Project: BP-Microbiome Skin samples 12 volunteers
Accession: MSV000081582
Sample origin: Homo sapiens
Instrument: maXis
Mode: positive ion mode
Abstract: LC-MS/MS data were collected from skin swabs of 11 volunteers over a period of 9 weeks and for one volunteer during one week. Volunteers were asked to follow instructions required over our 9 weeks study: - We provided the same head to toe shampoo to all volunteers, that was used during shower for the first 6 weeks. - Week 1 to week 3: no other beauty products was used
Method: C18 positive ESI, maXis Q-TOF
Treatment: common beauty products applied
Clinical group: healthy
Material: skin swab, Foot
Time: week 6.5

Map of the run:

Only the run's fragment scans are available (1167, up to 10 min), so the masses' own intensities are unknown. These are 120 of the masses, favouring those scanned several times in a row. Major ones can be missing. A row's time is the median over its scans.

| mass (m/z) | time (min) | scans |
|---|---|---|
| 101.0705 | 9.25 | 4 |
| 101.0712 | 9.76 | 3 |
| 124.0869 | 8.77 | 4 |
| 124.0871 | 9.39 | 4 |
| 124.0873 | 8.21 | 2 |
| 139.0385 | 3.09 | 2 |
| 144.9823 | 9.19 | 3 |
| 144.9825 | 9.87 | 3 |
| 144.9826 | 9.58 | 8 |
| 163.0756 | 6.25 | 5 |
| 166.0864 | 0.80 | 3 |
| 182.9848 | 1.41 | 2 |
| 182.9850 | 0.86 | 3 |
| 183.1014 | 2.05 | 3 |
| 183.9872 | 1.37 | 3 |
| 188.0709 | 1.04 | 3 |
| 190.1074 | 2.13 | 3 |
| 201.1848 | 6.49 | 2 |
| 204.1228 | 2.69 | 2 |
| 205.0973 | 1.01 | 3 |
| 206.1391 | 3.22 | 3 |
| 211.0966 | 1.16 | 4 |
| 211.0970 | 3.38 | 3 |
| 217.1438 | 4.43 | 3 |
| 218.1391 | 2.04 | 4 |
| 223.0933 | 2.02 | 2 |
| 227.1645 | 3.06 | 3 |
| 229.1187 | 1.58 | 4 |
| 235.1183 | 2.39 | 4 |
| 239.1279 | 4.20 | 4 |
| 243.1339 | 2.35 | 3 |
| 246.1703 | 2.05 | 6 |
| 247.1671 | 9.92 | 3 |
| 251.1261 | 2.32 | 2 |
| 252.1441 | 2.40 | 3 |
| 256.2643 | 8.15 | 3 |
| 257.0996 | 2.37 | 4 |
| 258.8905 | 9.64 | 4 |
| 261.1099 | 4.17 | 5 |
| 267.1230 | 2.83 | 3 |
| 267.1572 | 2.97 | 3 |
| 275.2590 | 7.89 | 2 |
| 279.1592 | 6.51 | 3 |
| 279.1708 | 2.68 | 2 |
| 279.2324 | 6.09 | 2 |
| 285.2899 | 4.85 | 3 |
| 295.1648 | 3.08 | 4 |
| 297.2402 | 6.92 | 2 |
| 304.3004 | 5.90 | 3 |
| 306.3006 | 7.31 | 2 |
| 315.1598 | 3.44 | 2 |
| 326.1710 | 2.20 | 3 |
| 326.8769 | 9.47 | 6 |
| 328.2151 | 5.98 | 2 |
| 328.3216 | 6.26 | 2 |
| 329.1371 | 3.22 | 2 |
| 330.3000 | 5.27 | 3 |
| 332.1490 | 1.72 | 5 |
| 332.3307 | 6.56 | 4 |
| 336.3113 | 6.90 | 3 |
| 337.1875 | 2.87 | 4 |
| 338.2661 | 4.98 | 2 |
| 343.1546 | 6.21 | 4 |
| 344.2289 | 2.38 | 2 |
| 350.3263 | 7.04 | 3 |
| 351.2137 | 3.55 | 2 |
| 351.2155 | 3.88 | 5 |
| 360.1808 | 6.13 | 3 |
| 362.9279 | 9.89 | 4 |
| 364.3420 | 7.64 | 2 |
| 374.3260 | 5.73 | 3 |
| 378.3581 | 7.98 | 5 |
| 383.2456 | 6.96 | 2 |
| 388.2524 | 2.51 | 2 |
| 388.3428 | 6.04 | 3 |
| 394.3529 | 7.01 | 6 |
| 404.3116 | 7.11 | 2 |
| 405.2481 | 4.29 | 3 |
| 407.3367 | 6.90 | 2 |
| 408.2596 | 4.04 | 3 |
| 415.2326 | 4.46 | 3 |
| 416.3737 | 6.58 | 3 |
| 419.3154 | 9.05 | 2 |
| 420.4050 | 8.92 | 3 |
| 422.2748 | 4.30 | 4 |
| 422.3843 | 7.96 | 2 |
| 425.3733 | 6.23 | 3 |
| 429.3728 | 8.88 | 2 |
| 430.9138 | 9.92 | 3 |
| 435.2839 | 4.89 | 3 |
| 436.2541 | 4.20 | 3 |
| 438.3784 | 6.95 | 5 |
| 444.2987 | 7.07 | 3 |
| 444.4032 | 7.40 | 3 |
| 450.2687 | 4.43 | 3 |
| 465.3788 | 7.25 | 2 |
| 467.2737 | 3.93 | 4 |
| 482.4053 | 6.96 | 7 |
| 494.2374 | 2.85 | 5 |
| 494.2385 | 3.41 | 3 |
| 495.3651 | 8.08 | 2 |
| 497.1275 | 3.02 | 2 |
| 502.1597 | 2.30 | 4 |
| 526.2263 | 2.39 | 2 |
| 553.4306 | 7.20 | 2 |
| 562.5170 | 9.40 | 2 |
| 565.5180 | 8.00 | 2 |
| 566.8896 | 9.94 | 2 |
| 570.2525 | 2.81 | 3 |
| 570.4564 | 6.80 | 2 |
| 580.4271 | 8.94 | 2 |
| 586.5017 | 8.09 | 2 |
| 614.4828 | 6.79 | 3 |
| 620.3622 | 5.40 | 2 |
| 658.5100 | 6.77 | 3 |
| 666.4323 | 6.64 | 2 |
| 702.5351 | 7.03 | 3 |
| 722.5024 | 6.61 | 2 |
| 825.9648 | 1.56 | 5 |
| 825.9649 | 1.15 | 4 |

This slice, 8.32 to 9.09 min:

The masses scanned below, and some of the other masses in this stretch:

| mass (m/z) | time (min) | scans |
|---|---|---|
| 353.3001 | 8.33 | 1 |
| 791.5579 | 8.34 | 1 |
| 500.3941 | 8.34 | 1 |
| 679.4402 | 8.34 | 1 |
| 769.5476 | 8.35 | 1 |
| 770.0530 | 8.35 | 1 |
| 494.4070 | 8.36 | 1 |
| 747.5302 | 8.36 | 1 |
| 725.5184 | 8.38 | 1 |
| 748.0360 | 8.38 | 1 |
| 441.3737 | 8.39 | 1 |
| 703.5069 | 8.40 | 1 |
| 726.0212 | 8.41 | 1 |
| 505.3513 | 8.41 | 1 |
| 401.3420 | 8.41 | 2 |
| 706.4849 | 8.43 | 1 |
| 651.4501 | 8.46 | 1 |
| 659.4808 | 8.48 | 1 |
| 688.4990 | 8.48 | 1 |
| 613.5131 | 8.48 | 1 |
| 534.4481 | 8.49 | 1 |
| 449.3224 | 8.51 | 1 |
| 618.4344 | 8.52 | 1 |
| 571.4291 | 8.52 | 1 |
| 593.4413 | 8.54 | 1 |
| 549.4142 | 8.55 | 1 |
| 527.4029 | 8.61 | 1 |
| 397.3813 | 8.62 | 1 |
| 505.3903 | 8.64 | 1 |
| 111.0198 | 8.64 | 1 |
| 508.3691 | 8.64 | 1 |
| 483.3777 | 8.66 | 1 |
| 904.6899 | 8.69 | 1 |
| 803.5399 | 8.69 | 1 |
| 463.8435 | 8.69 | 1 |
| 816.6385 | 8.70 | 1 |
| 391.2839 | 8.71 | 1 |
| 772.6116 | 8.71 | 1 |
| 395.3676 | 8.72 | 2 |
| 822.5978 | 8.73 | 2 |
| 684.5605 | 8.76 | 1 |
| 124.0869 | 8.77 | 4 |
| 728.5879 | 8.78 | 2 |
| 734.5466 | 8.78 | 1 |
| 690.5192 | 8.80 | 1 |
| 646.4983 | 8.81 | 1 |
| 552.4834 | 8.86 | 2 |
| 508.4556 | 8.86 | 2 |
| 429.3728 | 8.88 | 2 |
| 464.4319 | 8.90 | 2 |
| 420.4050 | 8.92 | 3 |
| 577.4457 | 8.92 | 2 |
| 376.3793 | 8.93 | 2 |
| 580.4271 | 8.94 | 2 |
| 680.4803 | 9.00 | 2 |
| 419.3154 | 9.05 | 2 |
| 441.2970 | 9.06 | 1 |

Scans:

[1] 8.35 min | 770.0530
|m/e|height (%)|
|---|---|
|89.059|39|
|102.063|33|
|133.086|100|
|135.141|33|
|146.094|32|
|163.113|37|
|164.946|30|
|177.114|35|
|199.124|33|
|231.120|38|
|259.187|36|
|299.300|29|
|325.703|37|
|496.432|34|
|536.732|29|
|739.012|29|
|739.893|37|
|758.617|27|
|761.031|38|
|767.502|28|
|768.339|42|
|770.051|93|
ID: Precursor loses CH5N to 739.012. Small ions: 89.059 C4H9O2+.

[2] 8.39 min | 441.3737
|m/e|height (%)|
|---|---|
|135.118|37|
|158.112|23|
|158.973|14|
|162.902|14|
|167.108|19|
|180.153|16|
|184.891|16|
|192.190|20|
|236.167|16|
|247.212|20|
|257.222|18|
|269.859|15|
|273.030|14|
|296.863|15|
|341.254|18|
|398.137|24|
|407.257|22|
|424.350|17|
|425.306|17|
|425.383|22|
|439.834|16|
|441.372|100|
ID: Tentative composition C30H49O2+. A better scan would help confirm this. Much of the strong signal is not assigned to this ion.

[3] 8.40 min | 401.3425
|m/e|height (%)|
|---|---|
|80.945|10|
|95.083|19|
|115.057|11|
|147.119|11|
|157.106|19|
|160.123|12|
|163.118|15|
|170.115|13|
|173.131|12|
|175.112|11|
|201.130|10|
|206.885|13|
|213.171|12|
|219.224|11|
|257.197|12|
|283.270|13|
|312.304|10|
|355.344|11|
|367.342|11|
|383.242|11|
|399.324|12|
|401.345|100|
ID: Tentative composition C27H45O2+. Much of the strong signal is not assigned to this ion.

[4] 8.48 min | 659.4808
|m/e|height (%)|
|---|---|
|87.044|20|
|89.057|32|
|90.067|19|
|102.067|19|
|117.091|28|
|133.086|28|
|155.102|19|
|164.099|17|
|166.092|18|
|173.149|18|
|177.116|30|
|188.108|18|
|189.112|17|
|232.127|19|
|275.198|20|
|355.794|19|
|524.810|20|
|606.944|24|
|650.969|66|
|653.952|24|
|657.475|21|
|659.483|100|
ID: Small ions: 87.044 C4H7O2+.

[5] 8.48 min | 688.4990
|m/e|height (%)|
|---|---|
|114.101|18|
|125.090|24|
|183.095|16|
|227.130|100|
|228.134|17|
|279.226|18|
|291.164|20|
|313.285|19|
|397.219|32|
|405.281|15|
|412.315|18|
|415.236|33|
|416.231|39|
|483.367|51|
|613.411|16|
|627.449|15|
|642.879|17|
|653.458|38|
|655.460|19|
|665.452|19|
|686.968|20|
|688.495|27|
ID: Precursor loses H2O + NH3 to 653.458. Small ions: 114.101 C5H12N3+.

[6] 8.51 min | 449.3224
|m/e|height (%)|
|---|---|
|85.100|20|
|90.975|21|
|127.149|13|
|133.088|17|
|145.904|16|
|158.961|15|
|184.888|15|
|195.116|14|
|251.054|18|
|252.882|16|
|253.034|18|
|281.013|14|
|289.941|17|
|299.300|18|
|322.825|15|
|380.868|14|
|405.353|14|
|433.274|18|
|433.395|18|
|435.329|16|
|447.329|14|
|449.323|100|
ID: Tentative composition C25H46NaO5+. This ion alone may not settle the call. Much of the strong signal is not assigned to this ion.

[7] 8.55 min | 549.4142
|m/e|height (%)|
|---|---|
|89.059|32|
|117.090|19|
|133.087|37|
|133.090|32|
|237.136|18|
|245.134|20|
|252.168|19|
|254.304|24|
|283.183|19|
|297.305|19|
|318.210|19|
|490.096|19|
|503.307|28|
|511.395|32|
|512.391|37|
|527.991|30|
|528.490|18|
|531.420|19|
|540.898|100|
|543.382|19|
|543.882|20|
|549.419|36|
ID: Small ions: 89.059 C4H9O2+.

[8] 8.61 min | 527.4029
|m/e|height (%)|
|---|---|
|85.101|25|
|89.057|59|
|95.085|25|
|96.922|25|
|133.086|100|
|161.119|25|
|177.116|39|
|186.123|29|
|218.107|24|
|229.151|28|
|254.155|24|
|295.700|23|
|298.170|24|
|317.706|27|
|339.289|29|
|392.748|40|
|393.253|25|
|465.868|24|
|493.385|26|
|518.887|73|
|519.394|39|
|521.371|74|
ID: Small ions: 95.085 C7H11+, 85.101 C6H13+.

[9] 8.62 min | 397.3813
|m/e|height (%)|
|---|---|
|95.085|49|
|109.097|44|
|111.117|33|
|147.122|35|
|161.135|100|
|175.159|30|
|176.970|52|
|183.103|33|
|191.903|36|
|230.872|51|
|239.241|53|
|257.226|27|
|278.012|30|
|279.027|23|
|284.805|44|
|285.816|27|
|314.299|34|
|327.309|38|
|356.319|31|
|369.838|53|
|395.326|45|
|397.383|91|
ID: Small ions: 111.117 C8H15+, 95.085 C7H11+.

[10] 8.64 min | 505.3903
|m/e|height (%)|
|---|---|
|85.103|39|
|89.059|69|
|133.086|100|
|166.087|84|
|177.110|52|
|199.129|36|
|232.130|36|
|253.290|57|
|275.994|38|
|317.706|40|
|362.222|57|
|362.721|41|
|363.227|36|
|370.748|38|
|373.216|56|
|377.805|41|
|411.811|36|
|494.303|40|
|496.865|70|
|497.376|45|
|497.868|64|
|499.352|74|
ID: Tentative composition C31H53O5+. Much of the strong signal is not assigned to this ion.

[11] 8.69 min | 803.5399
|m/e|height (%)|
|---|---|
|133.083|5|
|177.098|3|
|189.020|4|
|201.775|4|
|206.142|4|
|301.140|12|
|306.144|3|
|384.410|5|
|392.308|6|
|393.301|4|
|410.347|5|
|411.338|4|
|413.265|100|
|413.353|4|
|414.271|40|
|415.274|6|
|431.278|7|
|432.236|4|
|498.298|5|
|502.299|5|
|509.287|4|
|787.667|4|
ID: Tentative composition C48H76NaO8+. Confidence 0.78. Likely class: Steroids and steroid derivatives.
Assigned peaks: 301.140 = C16H22NaO4+

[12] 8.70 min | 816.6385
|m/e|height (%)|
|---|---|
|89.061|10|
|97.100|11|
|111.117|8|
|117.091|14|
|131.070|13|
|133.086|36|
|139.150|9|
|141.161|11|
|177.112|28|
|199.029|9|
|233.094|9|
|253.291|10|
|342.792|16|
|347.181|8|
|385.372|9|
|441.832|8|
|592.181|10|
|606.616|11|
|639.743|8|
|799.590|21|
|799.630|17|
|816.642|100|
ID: Tentative composition C42H90NO13+. This spectrum alone may not be enough to confirm it.

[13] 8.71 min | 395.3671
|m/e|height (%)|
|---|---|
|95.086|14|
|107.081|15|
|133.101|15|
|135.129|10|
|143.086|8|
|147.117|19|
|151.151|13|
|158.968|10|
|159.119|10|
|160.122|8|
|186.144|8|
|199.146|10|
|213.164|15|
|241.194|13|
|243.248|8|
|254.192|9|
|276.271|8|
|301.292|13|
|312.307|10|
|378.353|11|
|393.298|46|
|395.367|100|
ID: Tentative composition C29H47+. A better scan would help confirm this.

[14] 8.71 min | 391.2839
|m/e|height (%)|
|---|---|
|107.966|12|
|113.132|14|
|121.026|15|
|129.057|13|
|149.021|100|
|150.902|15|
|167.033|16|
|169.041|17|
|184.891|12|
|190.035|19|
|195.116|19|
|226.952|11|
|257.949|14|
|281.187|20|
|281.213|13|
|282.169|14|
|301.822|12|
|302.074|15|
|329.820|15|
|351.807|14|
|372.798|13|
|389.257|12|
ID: Tentative composition C24H39O4+. Much of the strong signal is not assigned to this ion.

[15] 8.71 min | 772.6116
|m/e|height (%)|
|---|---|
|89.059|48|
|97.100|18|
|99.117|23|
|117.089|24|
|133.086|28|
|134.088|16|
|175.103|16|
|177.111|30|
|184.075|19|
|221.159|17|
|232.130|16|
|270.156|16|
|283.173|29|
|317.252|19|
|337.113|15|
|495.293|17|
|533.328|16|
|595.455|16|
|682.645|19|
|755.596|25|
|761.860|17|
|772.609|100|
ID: Small ions: 99.117 C7H15+, 97.100 C7H13+, 89.059 C4H9O2+.

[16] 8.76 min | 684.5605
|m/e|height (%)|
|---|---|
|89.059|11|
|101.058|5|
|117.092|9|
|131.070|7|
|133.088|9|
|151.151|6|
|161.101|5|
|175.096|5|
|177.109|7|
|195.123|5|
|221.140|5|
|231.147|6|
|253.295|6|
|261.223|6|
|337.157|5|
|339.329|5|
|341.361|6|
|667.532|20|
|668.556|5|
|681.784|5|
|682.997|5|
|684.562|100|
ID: Tentative composition C36H78NO10+.

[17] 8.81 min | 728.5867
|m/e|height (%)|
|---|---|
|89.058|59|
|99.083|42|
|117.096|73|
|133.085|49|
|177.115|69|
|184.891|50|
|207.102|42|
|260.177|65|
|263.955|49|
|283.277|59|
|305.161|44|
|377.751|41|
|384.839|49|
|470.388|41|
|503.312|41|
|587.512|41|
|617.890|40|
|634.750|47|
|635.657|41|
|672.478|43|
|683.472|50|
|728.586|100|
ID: Tentative composition C38H82NO11+. A better scan would help confirm this. Much of the strong signal is not assigned to this ion.

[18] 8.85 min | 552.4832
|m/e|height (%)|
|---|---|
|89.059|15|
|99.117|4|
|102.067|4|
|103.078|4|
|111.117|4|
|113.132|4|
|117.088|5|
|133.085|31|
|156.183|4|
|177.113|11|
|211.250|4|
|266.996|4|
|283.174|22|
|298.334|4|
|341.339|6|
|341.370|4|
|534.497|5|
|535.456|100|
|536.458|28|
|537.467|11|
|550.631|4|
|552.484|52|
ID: C30H66NO7+; most likely C30H62O7 as [M+NH4]+. No structure assigned. Confidence 0.93. Likely class: Organooxygen compounds.
Ranked candidates for C30H62O7 [M+NH4]+: CCCCCCCCCCCCCCCCCCOCCOCCOCCOCCOCCOCCO 49%; other 51%
Assigned peaks: 99.117 = C7H15+; 111.117 = C8H15+; 113.132 = C8H17+; 283.174 = C12H27O7+; 535.456 = C30H63O7+ loss of NH3; 552.484 = C30H66NO7+ (precursor)

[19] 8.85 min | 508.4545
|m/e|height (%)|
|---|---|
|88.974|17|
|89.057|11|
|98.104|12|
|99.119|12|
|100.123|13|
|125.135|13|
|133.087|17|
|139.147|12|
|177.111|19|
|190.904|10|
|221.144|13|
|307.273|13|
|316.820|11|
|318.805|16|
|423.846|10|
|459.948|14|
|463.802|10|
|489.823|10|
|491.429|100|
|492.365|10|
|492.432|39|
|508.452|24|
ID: Ion formula C28H62NO6+; adduct and structure open. A better scan would help confirm this. Much of the strong signal is not assigned to this ion.

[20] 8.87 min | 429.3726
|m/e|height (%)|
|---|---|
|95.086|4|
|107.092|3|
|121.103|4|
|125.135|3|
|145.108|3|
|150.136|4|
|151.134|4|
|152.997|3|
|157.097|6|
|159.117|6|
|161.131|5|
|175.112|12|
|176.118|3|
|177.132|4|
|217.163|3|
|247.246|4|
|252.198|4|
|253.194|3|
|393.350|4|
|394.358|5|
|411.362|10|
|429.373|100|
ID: Ion formula C29H49O2+; adduct and structure open.

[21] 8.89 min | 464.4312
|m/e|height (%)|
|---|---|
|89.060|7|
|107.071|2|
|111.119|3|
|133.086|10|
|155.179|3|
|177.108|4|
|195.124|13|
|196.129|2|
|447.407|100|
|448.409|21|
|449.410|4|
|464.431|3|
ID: Tentatively 2-[2-[2-(2-octadecoxyethoxy)ethoxy]ethoxy]ethanol, CCCCCCCCCCCCCCCCCCOCCOCCOCCOCCO or a related isomer (C26H54O5, [M+NH4]+). Confidence 0.55.
Assigned peaks: 195.124 = C8H19O5+; 447.407 = C26H55O5+ loss of NH3; 464.431 = C26H58NO5+ (precursor)

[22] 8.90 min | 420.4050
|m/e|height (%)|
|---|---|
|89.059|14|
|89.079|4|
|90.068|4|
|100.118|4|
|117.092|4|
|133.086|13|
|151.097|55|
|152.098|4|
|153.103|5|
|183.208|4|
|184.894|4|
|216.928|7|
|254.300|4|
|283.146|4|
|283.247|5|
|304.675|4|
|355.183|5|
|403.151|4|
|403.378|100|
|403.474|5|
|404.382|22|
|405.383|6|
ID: Tentative composition C24H54NO4+. A better scan would help confirm this. Confidence 0.72.
Ranked candidates for C24H50O4 [M+NH4]+: 2-[2-(2-octadecoxyethoxy)ethoxy]ethanol, CCCCCCCCCCCCCCCCCCOCCOCCOCCO 28%; other 72%
Assigned peaks: 151.097 = C6H15O4+; 403.378 = C24H51O4+ loss of NH3

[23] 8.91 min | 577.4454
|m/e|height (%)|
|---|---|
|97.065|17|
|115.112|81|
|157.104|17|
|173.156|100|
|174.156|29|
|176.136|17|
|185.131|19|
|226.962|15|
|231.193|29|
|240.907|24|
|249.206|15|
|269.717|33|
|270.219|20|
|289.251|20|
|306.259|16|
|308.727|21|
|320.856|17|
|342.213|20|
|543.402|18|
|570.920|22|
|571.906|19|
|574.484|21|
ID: Tentative composition C35H61O6+. A better scan would help confirm this. Much of the strong signal is not assigned to this ion.

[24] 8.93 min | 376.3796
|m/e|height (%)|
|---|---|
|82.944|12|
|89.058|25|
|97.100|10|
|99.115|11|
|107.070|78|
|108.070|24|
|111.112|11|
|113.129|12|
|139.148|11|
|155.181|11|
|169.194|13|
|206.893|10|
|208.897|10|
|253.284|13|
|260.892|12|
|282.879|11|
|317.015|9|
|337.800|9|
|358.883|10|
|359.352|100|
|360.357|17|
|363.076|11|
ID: Tentative composition C22H50NO3+. A better scan would help confirm this. Confidence 0.72.
Ranked candidates for C22H46O3 [M+NH4]+: 2-(2-octadecoxyethoxy)ethanol, CCCCCCCCCCCCCCCCCCOCCOCCO 24%; other 76%
Assigned peaks: 97.100 = C7H13+; 107.070 = C4H11O3+; 139.148 = C10H19+; 169.194 = C12H25+; 359.352 = C22H47O3+ loss of NH3

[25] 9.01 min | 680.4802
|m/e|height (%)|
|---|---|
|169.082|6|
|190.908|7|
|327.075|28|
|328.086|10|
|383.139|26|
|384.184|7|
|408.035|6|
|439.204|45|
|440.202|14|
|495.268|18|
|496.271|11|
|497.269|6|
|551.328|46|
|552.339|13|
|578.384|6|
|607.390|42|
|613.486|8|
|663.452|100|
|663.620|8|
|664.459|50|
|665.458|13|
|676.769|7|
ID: Likely Tris(2,4-di-tert-butylphenyl)phosphate, CC(C)(C)c1ccc(OP(=O)(Oc2ccc(C(C)(C)C)cc2C(C)(C)C)Oc2ccc(C(C)(C)C)cc2C(C)(C)C)c(C(C)(C)C)c1 (C42H63O4P, [M+NH4]+). Confidence 0.78. Likely class: Organic phosphoric acids and derivatives.
Ranked candidates for C42H63O4P [M+NH4]+: Tris(2,4-di-tert-butylphenyl)phosphate, CC(C)(C)c1ccc(OP(=O)(Oc2ccc(C(C)(C)C)cc2C(C)(C)C)Oc2ccc(C(C)(C)C)cc2C(C)(C)C)c(C(C)(C)C)c1 78%; other 22%
Assigned peaks: 327.075 = C18H16O4P+; 383.139 = C22H24O4P+; 439.204 = C26H32O4P+; 495.268 = C30H40O4P+ loss of C12H27N; 551.328 = C34H48O4P+ loss of C8H19N; 607.390 = C38H56O4P+ loss of C4H11N; 663.452 = C42H64O4P+ loss of NH3

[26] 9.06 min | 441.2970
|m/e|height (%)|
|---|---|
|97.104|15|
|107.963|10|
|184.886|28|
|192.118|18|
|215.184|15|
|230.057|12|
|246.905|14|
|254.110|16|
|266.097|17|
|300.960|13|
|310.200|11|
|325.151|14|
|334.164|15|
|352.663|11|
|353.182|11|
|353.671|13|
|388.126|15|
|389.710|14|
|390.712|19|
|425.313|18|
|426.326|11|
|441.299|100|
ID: Tentative composition C26H42NaO4+. This ion alone may not settle the call. Much of the strong signal is not assigned to this ion.

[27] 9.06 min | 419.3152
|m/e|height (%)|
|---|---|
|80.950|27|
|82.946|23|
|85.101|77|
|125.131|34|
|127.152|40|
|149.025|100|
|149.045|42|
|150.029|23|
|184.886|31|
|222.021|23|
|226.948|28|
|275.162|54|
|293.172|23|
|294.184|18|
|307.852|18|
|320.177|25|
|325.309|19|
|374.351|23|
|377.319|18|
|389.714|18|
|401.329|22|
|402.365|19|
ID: C26H43O4+; most likely C26H42O4 as [M+H]+. No structure assigned. Much of the strong signal is not assigned to this ion.

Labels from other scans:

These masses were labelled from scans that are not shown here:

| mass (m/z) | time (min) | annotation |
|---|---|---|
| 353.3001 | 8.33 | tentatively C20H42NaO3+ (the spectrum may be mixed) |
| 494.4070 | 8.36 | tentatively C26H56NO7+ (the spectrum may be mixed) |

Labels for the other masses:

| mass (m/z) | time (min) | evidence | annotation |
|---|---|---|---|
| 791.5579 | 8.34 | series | likely a PEG-type polymer or detergent, in a series 44.026 Da apart in neutral mass |
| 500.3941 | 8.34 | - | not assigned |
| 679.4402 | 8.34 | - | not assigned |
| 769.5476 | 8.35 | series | likely a PEG-type polymer or detergent, in a series 44.026 Da apart in neutral mass |
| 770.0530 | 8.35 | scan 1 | not assigned |
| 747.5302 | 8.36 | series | likely a PEG-type polymer or detergent, in a series 44.026 Da apart in neutral mass |
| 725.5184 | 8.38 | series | likely a PEG-type polymer or detergent, in a series 44.026 Da apart in neutral mass |
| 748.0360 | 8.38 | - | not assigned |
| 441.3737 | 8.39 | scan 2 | tentatively C30H49O2+ (the spectrum may be mixed) |
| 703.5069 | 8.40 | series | likely a PEG-type polymer or detergent, in a series 44.026 Da apart in neutral mass |
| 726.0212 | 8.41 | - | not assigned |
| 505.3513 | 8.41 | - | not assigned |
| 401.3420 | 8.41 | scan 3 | tentatively C27H45O2+ (the spectrum may be mixed) |
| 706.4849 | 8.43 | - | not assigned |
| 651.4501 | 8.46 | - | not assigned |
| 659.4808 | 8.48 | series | likely a PEG-type polymer or detergent, in a series 44.026 Da apart in neutral mass |
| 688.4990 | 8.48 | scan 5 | not assigned |
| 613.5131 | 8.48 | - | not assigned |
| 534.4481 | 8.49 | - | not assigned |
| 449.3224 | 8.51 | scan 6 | tentatively C25H46NaO5+ (the spectrum may be mixed) |
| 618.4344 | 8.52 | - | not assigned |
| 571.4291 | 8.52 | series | likely a PEG-type polymer or detergent, in a series 44.026 Da apart in neutral mass |
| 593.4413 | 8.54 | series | likely a PEG-type polymer or detergent, in a series 44.026 Da apart in neutral mass |
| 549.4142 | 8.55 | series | likely a PEG-type polymer or detergent, in a series 44.026 Da apart in neutral mass |
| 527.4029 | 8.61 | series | likely a PEG-type polymer or detergent, in a series 44.026 Da apart in neutral mass |
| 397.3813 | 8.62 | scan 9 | not assigned |
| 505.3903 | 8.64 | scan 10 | tentatively C31H53O5+ (the spectrum may be mixed), in a PEG-type series, so probably a contaminant |
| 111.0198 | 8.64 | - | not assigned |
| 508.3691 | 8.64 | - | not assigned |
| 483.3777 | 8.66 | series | likely a PEG-type polymer or detergent, in a series 44.026 Da apart in neutral mass |
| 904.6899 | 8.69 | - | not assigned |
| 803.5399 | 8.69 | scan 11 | tentatively C48H76NaO8+ |
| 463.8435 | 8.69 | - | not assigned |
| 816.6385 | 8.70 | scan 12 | tentatively C42H90NO13+ |
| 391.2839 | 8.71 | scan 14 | tentatively C24H39O4+ (the spectrum may be mixed) |
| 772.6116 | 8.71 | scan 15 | not assigned |
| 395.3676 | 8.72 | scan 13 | tentatively C29H47+ |
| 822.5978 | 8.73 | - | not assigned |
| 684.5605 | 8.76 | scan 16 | tentatively C36H78NO10+ |
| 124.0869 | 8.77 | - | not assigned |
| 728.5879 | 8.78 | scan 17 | tentatively C38H82NO11+ (the spectrum may be mixed) |
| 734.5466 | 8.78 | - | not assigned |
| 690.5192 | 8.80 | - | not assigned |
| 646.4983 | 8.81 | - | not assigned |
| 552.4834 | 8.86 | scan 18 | probably C30H62O7 [M+NH4]+, in a PEG-type series, so probably a contaminant |
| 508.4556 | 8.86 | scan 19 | probably C28H62NO6+ (the spectrum may be mixed), in a PEG-type series, so probably a contaminant |
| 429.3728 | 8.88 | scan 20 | probably C29H49O2+ |
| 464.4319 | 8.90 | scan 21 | tentatively 2-[2-[2-(2-octadecoxyethoxy)ethoxy]ethoxy]ethanol or an isomer, C26H54O5 [M+NH4]+, usually a lab contaminant |
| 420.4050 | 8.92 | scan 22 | tentatively C24H54NO4+, in a PEG-type series, so probably a contaminant |
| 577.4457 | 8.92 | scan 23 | tentatively C35H61O6+ (the spectrum may be mixed) |
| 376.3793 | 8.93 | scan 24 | tentatively C22H50NO3+, in a PEG-type series, so probably a contaminant |
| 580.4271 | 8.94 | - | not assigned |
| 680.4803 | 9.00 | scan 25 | likely Tris(2,4-di-tert-butylphenyl)phosphate, C42H63O4P [M+NH4]+, usually a lab contaminant |
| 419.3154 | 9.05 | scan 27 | probably C26H42O4 [M+H]+ (the spectrum may be mixed) |
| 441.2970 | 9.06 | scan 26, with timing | probably [M+Na]+ of the molecule that gives 419.3154 (C26H42O4) |

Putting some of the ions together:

- At 9.05 min, 2 masses probably come from one molecule, C26H42O4: 419.3154 [M+H]+ and 441.2970 [M+Na]+.